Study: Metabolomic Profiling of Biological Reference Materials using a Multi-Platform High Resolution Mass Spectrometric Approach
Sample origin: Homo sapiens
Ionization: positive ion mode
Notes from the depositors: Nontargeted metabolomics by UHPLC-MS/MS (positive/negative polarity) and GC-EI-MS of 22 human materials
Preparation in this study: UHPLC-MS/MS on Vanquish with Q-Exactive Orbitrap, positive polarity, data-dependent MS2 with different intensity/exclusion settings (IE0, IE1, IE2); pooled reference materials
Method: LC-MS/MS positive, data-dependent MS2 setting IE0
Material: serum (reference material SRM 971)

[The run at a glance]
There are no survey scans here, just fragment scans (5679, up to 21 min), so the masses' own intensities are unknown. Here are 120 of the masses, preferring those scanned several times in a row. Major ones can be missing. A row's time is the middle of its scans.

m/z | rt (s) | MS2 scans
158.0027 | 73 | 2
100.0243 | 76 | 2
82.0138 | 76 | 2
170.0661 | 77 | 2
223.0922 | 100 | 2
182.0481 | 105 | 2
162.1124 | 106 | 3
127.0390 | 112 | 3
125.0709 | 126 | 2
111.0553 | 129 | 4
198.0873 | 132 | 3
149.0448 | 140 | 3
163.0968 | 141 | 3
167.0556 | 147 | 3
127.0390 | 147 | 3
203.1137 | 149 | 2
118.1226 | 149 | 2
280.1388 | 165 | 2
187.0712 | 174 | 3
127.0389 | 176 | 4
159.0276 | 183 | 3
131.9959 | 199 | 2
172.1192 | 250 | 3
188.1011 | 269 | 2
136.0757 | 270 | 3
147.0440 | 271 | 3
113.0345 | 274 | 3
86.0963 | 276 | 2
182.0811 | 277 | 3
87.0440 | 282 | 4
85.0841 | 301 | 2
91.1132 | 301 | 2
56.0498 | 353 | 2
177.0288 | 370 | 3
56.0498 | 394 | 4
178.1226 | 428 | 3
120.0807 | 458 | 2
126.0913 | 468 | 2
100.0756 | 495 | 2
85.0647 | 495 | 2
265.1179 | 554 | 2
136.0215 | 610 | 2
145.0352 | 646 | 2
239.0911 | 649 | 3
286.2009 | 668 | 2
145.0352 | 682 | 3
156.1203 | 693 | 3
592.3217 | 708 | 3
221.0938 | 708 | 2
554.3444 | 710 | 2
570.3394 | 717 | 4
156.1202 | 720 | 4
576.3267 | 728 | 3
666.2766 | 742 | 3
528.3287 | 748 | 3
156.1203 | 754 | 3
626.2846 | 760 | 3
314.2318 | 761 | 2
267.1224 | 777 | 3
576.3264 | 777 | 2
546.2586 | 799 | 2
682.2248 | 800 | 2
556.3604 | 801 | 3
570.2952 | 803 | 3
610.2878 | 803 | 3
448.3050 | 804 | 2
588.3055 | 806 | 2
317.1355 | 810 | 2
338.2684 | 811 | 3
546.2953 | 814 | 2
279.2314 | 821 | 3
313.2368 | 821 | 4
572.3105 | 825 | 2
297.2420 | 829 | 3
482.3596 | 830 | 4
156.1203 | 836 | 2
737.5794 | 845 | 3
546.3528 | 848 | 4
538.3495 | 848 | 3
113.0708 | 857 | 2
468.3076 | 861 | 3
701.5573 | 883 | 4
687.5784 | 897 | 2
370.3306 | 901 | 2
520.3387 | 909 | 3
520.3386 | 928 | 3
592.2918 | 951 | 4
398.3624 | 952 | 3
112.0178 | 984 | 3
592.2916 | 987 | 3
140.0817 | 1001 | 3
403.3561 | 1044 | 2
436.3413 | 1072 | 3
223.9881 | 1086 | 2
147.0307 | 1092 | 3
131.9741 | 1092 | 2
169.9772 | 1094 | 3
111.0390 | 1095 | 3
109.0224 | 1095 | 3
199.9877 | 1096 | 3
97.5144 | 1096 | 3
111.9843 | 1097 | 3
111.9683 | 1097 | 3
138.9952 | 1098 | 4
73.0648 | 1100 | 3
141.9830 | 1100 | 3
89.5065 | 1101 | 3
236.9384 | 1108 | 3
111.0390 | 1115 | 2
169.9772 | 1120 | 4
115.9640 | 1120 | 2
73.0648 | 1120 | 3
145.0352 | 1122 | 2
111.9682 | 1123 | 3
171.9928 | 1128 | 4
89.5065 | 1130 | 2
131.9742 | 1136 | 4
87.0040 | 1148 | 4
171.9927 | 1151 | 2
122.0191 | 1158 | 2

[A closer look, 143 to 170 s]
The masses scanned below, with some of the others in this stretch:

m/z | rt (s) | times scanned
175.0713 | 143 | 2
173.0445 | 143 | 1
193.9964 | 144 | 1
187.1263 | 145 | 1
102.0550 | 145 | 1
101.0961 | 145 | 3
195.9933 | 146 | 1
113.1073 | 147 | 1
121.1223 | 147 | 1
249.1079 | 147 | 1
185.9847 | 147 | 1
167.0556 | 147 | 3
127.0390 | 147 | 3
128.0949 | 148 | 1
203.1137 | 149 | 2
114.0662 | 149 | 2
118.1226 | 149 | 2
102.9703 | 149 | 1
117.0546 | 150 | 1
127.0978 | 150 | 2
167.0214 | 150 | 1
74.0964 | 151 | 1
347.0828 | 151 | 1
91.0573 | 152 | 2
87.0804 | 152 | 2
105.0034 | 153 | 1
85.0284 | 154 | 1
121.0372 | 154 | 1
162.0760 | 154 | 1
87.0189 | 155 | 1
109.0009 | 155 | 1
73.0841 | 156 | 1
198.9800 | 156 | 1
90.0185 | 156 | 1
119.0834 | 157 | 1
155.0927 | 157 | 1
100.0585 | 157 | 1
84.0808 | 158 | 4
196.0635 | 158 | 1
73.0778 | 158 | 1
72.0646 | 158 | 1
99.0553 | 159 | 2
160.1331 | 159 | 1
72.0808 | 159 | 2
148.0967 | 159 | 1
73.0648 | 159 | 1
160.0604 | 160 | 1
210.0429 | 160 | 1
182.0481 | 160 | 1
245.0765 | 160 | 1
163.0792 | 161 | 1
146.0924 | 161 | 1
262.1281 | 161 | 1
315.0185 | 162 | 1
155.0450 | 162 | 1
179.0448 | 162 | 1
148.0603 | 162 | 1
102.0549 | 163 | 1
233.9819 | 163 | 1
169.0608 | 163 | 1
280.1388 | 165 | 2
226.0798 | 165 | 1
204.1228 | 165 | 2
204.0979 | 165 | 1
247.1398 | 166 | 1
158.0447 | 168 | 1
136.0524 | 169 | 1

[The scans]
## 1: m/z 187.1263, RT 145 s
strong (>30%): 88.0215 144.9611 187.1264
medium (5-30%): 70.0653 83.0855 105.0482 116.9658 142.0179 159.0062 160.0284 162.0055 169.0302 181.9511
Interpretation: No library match. Formula: undetermined. Fragments with one fitting formula: 83.0855 C6H11+, 70.0653 C4H8N+. Commonly read as 70.0653 (proline immonium), though other structures fit.

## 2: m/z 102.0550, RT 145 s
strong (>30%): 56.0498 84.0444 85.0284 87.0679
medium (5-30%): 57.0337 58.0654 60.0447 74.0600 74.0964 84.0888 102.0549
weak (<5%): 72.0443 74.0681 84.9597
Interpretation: Likely formula C4H7NO2 ([M+H]+, ion C4H8NO2+).
Structure candidates for C4H7NO2 [M+H]+, most likely first:
- Acetoacetamide, CC(=O)CC(N)=O (9%)
- 4-aminooxolan-2-one, NC1COC(=O)C1 (6%)
- Diacetamide, CC(=O)NC(C)=O (5%)
- N-[(E)-2-hydroxyethenyl]acetamide, CC(=O)NC=CO (3%)
- something else (77%)
Peak formulas, by exact mass:
- 102.0549 = C4H8NO2+ (precursor)
- 85.0284 = C4H5O2+ (NH3 lost)
- 84.0444 = C4H6NO+ (H2O lost)
- 74.0600 = C3H8NO+ (CO lost)
- 72.0443 = C3H6NO+ (CH2O lost)
- 60.0447 = C2H6NO+ (C2H2O lost)
- 58.0654 = C3H8N+ (CO2 lost)
- 57.0337 = C3H5O+ (CH3NO lost)
- 56.0498 = C3H6N+ (CH2O2 lost)

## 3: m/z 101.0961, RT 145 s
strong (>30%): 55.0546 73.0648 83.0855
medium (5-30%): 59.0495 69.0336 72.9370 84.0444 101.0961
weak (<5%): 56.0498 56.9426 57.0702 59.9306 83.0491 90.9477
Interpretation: Likely formula C6H12O ([M+H]+, ion C6H13O+).
Peak formulas, by exact mass:
- 101.0961 = C6H13O+ (precursor)
- 83.0855 = C6H11+ (H2O lost)
- 73.0648 = C4H9O+ (C2H4 lost)
- 59.0495 = C3H7O+ (C3H6 lost)
- 57.0702 = C4H9+ (C2H4O lost)
- 55.0546 = C4H7+ (C2H6O lost)

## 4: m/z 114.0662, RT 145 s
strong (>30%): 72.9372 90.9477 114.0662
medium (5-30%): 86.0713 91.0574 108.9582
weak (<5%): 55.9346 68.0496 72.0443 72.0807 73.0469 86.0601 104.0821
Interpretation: Composition C4H8N3O+; not identified further. This scan alone may not settle the call. Much of the strong signal is not assigned to this ion.

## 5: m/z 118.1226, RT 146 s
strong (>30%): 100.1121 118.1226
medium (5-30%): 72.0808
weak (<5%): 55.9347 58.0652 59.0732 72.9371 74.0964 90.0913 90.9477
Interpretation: [M+H]+ of C6H15NO, probably N,N-Diethylethanolamine, CCN(CC)CCO. Class: Organonitrogen compounds.
Structure candidates for C6H15NO [M+H]+, most likely first:
- N,N-Diethylethanolamine, CCN(CC)CCO (73%)
- something else (27%)
Peak formulas, by exact mass:
- 118.1226 = C6H16NO+ (precursor)
- 100.1121 = C6H14N+ (H2O lost)
- 74.0964 = C4H12N+ (C2H4O lost)
- 72.0808 = C4H10N+ (C2H6O lost)
- 58.0652 = C3H8N+ (C3H8O lost)

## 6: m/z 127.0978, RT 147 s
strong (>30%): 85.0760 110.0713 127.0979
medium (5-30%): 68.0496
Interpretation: Likely formula C5H10N4 ([M+H]+, ion C5H11N4+).
Structure candidates for C5H10N4 [M+H]+, most likely first:
- 2-(3-cyanopropyl)guanidine, N#CCCCN=C(N)N (49%)
- 5,6-dihydro-1H-pyridazine-2-carboximidamide, N=C(N)N1C=CCCN1 (4%)
- something else (47%)
Peak formulas, by exact mass:
- 127.0979 = C5H11N4+ (precursor)
- 110.0713 = C5H8N3+ (NH3 lost)
- 85.0760 = C4H9N2+ (CH2N2 lost)
- 68.0496 = C4H6N+ (CH5N3 lost)

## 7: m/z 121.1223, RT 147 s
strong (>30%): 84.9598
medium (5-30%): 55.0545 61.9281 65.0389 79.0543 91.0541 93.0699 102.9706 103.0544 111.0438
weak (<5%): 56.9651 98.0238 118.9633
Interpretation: Composition C6H17O2+; not identified further. This ion alone may not settle the call. Much of the strong signal is not assigned to this ion.

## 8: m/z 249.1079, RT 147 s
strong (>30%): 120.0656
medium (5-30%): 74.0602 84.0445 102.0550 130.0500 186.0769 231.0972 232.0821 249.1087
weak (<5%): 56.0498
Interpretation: [M+H]+ of C9H16N2O6, probably gamma-glutamylthreonine, CC(O)C(NC(=O)CCC(N)C(=O)O)C(=O)O. Class: Carboxylic acids and derivatives.
Structure candidates for C9H16N2O6 [M+H]+, most likely first:
- gamma-glutamylthreonine, CC(O)C(NC(=O)CCC(N)C(=O)O)C(=O)O (77%)
- something else (23%)
Peak formulas, by exact mass:
- 249.1087 = C9H17N2O6+ (precursor)
- 232.0821 = C9H14NO6+ (NH3 lost)
- 231.0972 = C9H15N2O5+ (H2O lost)
- 186.0769 = C8H12NO4+ (CH5NO2 lost)
- 130.0500 = C5H8NO3+ from *C(=O)CCC(N)C(=O)O
- 120.0656 = C4H10NO3+ from *NC(C(=O)O)C(C)O
- 102.0550 = C4H8NO2+ from *CCC(N)C(=O)O
- 84.0445 = C4H6NO+
- 74.0602 = C3H8NO+

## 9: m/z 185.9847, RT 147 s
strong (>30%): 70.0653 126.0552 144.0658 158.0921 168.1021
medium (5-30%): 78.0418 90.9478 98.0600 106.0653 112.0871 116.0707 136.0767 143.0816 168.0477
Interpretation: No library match. Formula: undetermined.

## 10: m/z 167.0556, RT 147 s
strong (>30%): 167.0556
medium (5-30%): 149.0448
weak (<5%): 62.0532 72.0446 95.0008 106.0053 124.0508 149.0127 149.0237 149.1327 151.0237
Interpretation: Likely siloxane background ion.

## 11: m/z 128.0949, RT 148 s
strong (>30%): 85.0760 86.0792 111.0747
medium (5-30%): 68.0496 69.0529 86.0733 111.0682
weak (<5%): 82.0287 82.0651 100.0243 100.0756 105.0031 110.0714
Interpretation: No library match. Formula: undetermined. Fragments with one fitting formula: 85.0760 C4H9N2+, 68.0496 C4H6N+.

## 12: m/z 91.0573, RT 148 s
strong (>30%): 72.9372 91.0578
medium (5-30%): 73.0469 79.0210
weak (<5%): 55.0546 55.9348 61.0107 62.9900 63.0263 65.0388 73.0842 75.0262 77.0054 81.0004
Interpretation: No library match. Formula: undetermined. Precursor loses H2O to 73.0469.

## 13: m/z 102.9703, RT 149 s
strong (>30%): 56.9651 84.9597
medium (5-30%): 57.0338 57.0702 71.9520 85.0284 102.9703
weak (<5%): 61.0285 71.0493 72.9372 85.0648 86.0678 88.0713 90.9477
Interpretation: Likely inorganic or metal-containing ion.

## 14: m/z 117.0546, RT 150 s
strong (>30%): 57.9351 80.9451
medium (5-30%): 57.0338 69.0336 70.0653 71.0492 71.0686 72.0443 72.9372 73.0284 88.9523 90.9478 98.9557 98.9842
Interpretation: Likely formula C5H8O3 ([M+H]+, ion C5H9O3+).

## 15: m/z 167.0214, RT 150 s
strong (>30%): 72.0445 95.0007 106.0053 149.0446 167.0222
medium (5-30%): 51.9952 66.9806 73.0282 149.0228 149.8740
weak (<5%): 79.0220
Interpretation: Ion formula probably C4H8ClN2O3+.
Structure candidates for C4H7ClN2O3 [M+H]+, most likely first:
- O=C(O)CCNC(=O)NCl (in silico) (12%)
- something else (88%)
Peak formulas, by exact mass:
- 167.0222 = C4H8ClN2O3+ (precursor)
- 106.0053 = C3H5ClNO+ (CH3NO2 lost)
- 73.0282 = C3H5O2+ (CH3ClN2O lost)
- 72.0445 = C3H6NO+ (CH2ClNO2 lost)

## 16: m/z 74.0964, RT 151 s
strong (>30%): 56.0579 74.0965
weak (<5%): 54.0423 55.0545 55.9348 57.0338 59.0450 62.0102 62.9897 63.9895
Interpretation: Composition C4H12N+; not identified further. May be an in-source fragment.

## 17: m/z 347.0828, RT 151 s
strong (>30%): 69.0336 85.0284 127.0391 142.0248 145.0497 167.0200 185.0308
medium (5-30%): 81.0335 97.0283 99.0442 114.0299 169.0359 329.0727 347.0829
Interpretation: Likely formula C11H14N4O9 ([M+H]+, ion C11H15N4O9+).
Peak formulas, by exact mass:
- 347.0829 = C11H15N4O9+ (precursor)
- 329.0727 = C11H13N4O8+ (H2O lost)
- 185.0308 = C5H5N4O4+
- 169.0359 = C5H5N4O3+
- 167.0200 = C5H3N4O3+
- 145.0497 = C6H9O4+
- 142.0248 = C4H4N3O3+
- 127.0391 = C6H7O3+
- 114.0299 = C3H4N3O2+
- 99.0442 = C5H7O2+
- 97.0283 = C5H5O2+
- 85.0284 = C4H5O2+
- 81.0335 = C5H5O+
- 69.0336 = C4H5O+

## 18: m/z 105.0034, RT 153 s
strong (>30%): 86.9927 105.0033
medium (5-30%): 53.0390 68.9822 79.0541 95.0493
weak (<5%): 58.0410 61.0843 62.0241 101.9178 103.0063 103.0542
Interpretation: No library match. Formula: undetermined. Precursor loses H2O to 86.9927, 2 H2O to 68.9822.

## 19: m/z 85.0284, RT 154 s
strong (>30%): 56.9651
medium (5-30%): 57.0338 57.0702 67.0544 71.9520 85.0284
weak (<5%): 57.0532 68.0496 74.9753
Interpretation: Likely formula C4H4O2 ([M+H]+, ion C4H5O2+). Much of the strong signal is not assigned to this ion.

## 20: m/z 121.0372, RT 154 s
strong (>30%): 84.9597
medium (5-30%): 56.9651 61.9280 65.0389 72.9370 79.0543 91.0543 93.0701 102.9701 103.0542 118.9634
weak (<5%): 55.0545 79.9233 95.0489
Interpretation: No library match. Formula: undetermined.

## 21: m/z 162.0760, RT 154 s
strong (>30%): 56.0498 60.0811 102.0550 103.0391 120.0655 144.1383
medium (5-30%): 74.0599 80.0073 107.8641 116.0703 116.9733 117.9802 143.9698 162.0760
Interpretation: Likely formula C6H11NO4 ([M+H]+, ion C6H12NO4+). Class: Carboxylic acids and derivatives.
Structure candidates for C6H11NO4 [M+H]+, most likely first:
- N-acetyl-threonine, CC(=O)NC(C(=O)O)C(C)O (6%)
- O-acetyl-threonine, CC(=O)OC(C)C(N)C(=O)O (5%)
- O-Acetyl-L-homoserine, CC(=O)OCCC(N)C(=O)O (3%)
- something else (86%)
Peak formulas, by exact mass:
- 162.0760 = C6H12NO4+ (precursor)
- 120.0655 = C4H10NO3+ (C2H2O lost)
- 116.0703 = C5H10NO2+ (CH2O2 lost)
- 103.0391 = C4H7O3+ (C2H5NO lost)
- 102.0550 = C4H8NO2+ (C2H4O2 lost)
- 74.0599 = C3H8NO+ (C3H4O3 lost)
- 60.0811 = C3H10N+
- 56.0498 = C3H6N+

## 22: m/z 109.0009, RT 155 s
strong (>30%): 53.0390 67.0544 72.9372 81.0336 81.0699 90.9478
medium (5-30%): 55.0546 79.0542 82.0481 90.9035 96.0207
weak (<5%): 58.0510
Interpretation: Composition C2H2N2NaO2+; not identified further. This ion alone may not settle the call. Much of the strong signal is not assigned to this ion.

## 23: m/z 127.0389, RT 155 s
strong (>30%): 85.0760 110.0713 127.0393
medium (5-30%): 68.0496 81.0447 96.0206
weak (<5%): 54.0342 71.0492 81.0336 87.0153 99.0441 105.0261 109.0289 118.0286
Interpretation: Composition C6H7O3+; not identified further. This scan alone may not settle the call.

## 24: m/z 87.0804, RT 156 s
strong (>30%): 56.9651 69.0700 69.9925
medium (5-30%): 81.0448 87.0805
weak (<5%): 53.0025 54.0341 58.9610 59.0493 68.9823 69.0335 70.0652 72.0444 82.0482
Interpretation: Composition C5H11O+; not identified further. This scan alone may not settle the call. Much of the strong signal is not assigned to this ion.

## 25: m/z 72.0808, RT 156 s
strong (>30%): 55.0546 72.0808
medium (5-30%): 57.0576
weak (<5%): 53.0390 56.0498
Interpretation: Composition C4H10N+; not identified further.
Peak formulas, by exact mass:
- 72.0808 = C4H10N+ (precursor)
- 56.0498 = C3H6N+ (CH4 lost)
- 55.0546 = C4H7+ (NH3 lost)

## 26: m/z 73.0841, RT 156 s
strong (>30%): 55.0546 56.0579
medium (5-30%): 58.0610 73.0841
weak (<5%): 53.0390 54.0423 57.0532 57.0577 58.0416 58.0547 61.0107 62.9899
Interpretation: Composition C4H10N+; not identified further. What was isolated is the M+1 isotope of that ion.

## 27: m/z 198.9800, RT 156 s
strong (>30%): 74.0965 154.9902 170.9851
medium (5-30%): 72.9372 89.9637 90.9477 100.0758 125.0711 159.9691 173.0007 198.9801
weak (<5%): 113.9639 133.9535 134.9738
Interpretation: Likely inorganic or metal-containing ion.

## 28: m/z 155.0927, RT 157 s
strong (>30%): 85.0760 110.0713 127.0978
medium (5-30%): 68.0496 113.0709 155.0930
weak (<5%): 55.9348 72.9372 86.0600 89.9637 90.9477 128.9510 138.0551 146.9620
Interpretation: Likely formula C6H10N4O ([M+H]+, ion C6H11N4O+).
Peak formulas, by exact mass:
- 155.0930 = C6H11N4O+ (precursor)
- 127.0978 = C5H11N4+ (CO lost)
- 113.0709 = C5H9N2O+ (CH2N2 lost)
- 110.0713 = C5H8N3+ (CH3NO lost)
- 86.0600 = C4H8NO+ (C2H3N3 lost)
- 85.0760 = C4H9N2+ (C2H2N2O lost)
- 68.0496 = C4H6N+ (C2H5N3O lost)

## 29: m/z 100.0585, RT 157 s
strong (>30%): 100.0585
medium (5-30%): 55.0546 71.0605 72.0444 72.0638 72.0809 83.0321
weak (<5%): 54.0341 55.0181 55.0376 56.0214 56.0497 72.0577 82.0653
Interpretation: Composition C4H7N2O+; not identified further. What was isolated is the M+1 isotope of that ion.

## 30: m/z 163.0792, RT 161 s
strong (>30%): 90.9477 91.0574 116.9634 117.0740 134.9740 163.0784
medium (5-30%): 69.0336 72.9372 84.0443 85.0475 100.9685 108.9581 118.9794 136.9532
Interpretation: Ion formula probably C6H12NO4+. What was isolated is the M+1 isotope of that ion.

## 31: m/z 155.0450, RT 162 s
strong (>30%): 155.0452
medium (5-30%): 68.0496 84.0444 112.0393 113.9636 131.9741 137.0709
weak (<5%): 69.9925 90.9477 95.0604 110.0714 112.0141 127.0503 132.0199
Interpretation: Likely formula C6H6N2O3 ([M+H]+, ion C6H7N2O3+).
Structure candidates for C6H6N2O3 [M+H]+, most likely first:
- 2-(2,4-dioxo-1H-pyrimidin-5-yl)acetaldehyde, O=CCc1c[nH]c(=O)[nH]c1=O (11%)
- something else (89%)
Peak formulas, by exact mass:
- 155.0452 = C6H7N2O3+ (precursor)
- 127.0503 = C5H7N2O2+ (CO lost)
- 112.0393 = C5H6NO2+ (HNCO lost)
- 84.0444 = C4H6NO+ (C2HNO2 lost)
- 69.9925 = C2NO2+ (C4H7NO lost)
- 68.0496 = C4H6N+ (C2HNO3 lost)

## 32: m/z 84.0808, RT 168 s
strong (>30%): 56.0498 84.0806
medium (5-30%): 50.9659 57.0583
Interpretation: Likely formula C5H9N ([M+H]+, ion C5H10N+).
Structure candidates for C5H9N [M+H]+, most likely first:
- N-ethylcyclopropen-1-amine, CCNC1=CC1 (6%)
- 1-methyl-1-azaspiro[2.2]pentane, CN1CC12CC2 (5%)
- 2-Methylbutyronitrile, CCC(C)C#N (4%)
- something else (85%)
Peak formulas, by exact mass:
- 84.0806 = C5H10N+ (precursor)
- 56.0498 = C3H6N+ (C2H4 lost)

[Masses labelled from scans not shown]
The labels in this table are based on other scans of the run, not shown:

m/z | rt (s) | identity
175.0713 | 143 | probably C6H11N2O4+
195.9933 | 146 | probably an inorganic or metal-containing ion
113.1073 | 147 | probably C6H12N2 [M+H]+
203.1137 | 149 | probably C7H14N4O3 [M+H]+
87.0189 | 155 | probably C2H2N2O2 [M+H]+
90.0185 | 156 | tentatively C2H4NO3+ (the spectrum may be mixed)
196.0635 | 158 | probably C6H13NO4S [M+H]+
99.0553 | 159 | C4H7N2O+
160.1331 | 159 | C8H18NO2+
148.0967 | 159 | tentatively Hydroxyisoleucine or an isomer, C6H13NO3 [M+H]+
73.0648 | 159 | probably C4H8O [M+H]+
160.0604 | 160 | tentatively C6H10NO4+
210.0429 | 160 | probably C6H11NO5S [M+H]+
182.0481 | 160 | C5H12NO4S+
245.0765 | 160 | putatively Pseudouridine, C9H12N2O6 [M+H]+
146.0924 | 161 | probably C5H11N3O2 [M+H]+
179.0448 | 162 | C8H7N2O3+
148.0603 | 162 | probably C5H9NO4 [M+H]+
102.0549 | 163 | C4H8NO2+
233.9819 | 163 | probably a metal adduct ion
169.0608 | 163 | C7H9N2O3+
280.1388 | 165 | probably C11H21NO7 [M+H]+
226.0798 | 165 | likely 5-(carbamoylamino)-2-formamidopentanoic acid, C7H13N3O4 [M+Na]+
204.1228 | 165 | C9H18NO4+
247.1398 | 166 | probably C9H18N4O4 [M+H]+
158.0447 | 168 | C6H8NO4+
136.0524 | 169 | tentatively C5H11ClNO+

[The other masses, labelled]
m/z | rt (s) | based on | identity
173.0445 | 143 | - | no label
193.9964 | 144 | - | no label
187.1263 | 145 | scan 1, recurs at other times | no label (perhaps background, or a peak's tail)
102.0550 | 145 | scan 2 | probably C4H7NO2 [M+H]+
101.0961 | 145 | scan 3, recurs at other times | probably C6H12O [M+H]+ (perhaps background, or a peak's tail)
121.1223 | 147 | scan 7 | probably C6H17O2+ (the spectrum may be mixed)
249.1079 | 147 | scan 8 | likely gamma-glutamylthreonine, C9H16N2O6 [M+H]+
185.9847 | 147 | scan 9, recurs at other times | no label (perhaps background, or a peak's tail)
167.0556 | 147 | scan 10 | probably a siloxane background ion
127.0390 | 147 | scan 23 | probably C6H7O3+
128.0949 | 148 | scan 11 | no label
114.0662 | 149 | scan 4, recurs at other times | probably C4H8N3O+ (the spectrum may be mixed) (perhaps background, or a peak's tail)
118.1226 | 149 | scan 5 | likely N,N-Diethylethanolamine, C6H15NO [M+H]+, usually a lab contaminant
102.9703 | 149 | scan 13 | probably an inorganic or metal-containing ion
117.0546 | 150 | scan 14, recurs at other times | probably C5H8O3 [M+H]+ (perhaps background, or a peak's tail)
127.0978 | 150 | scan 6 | probably C5H10N4 [M+H]+
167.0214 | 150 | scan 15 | tentatively C4H8ClN2O3+
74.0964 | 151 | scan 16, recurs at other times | probably C4H12N+ (perhaps background, or a peak's tail)
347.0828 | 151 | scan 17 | probably C11H14N4O9 [M+H]+
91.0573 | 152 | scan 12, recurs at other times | no label (perhaps background, or a peak's tail)
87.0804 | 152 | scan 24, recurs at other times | probably C5H11O+ (the spectrum may be mixed) (perhaps background, or a peak's tail)
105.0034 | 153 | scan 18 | no label
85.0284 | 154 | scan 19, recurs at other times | probably C4H4O2 [M+H]+ (the spectrum may be mixed) (perhaps background, or a peak's tail)
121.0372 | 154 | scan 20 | no label
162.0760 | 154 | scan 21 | probably C6H11NO4 [M+H]+
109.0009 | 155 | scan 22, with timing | probably [M+Na]+ of the molecule that gives 87.0189 (C2H2N2O2)
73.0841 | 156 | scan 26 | perhaps an isotope peak of C4H10N+
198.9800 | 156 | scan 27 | probably an inorganic or metal-containing ion
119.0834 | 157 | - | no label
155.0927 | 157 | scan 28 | probably C6H10N4O [M+H]+
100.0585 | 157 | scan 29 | perhaps an isotope peak of C4H7N2O+
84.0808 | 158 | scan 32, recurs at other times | probably C5H9N [M+H]+ (perhaps background, or a peak's tail)
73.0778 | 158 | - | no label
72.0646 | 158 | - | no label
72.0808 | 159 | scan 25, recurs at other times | C4H10N+ (perhaps background, or a peak's tail)
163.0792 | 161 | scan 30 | perhaps an isotope peak of C6H12NO4+
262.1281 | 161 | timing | probably [M+H-H2O]+ of the molecule that gives 280.1388 (C11H21NO7)
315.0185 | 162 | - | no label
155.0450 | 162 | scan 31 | probably C6H6N2O3 [M+H]+
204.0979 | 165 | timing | probably [M+H]+ of the molecule that gives 226.0798 (likely 5-(carbamoylamino)-2-formamidopentanoic acid)

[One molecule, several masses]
- At 155 s, 2 masses probably come from one molecule, C2H2N2O2: 87.0189 [M+H]+ and 109.0009 [M+Na]+.
- At 165 s, 2 masses probably come from one molecule, C11H21NO7: 280.1388 [M+H]+ and 262.1281 [M+H-H2O]+.
- At 165 s, 2 masses probably come from one molecule, likely 5-(carbamoylamino)-2-formamidopentanoic acid (C7H13N3O4): 226.0798 [M+Na]+ and 204.0979 [M+H]+.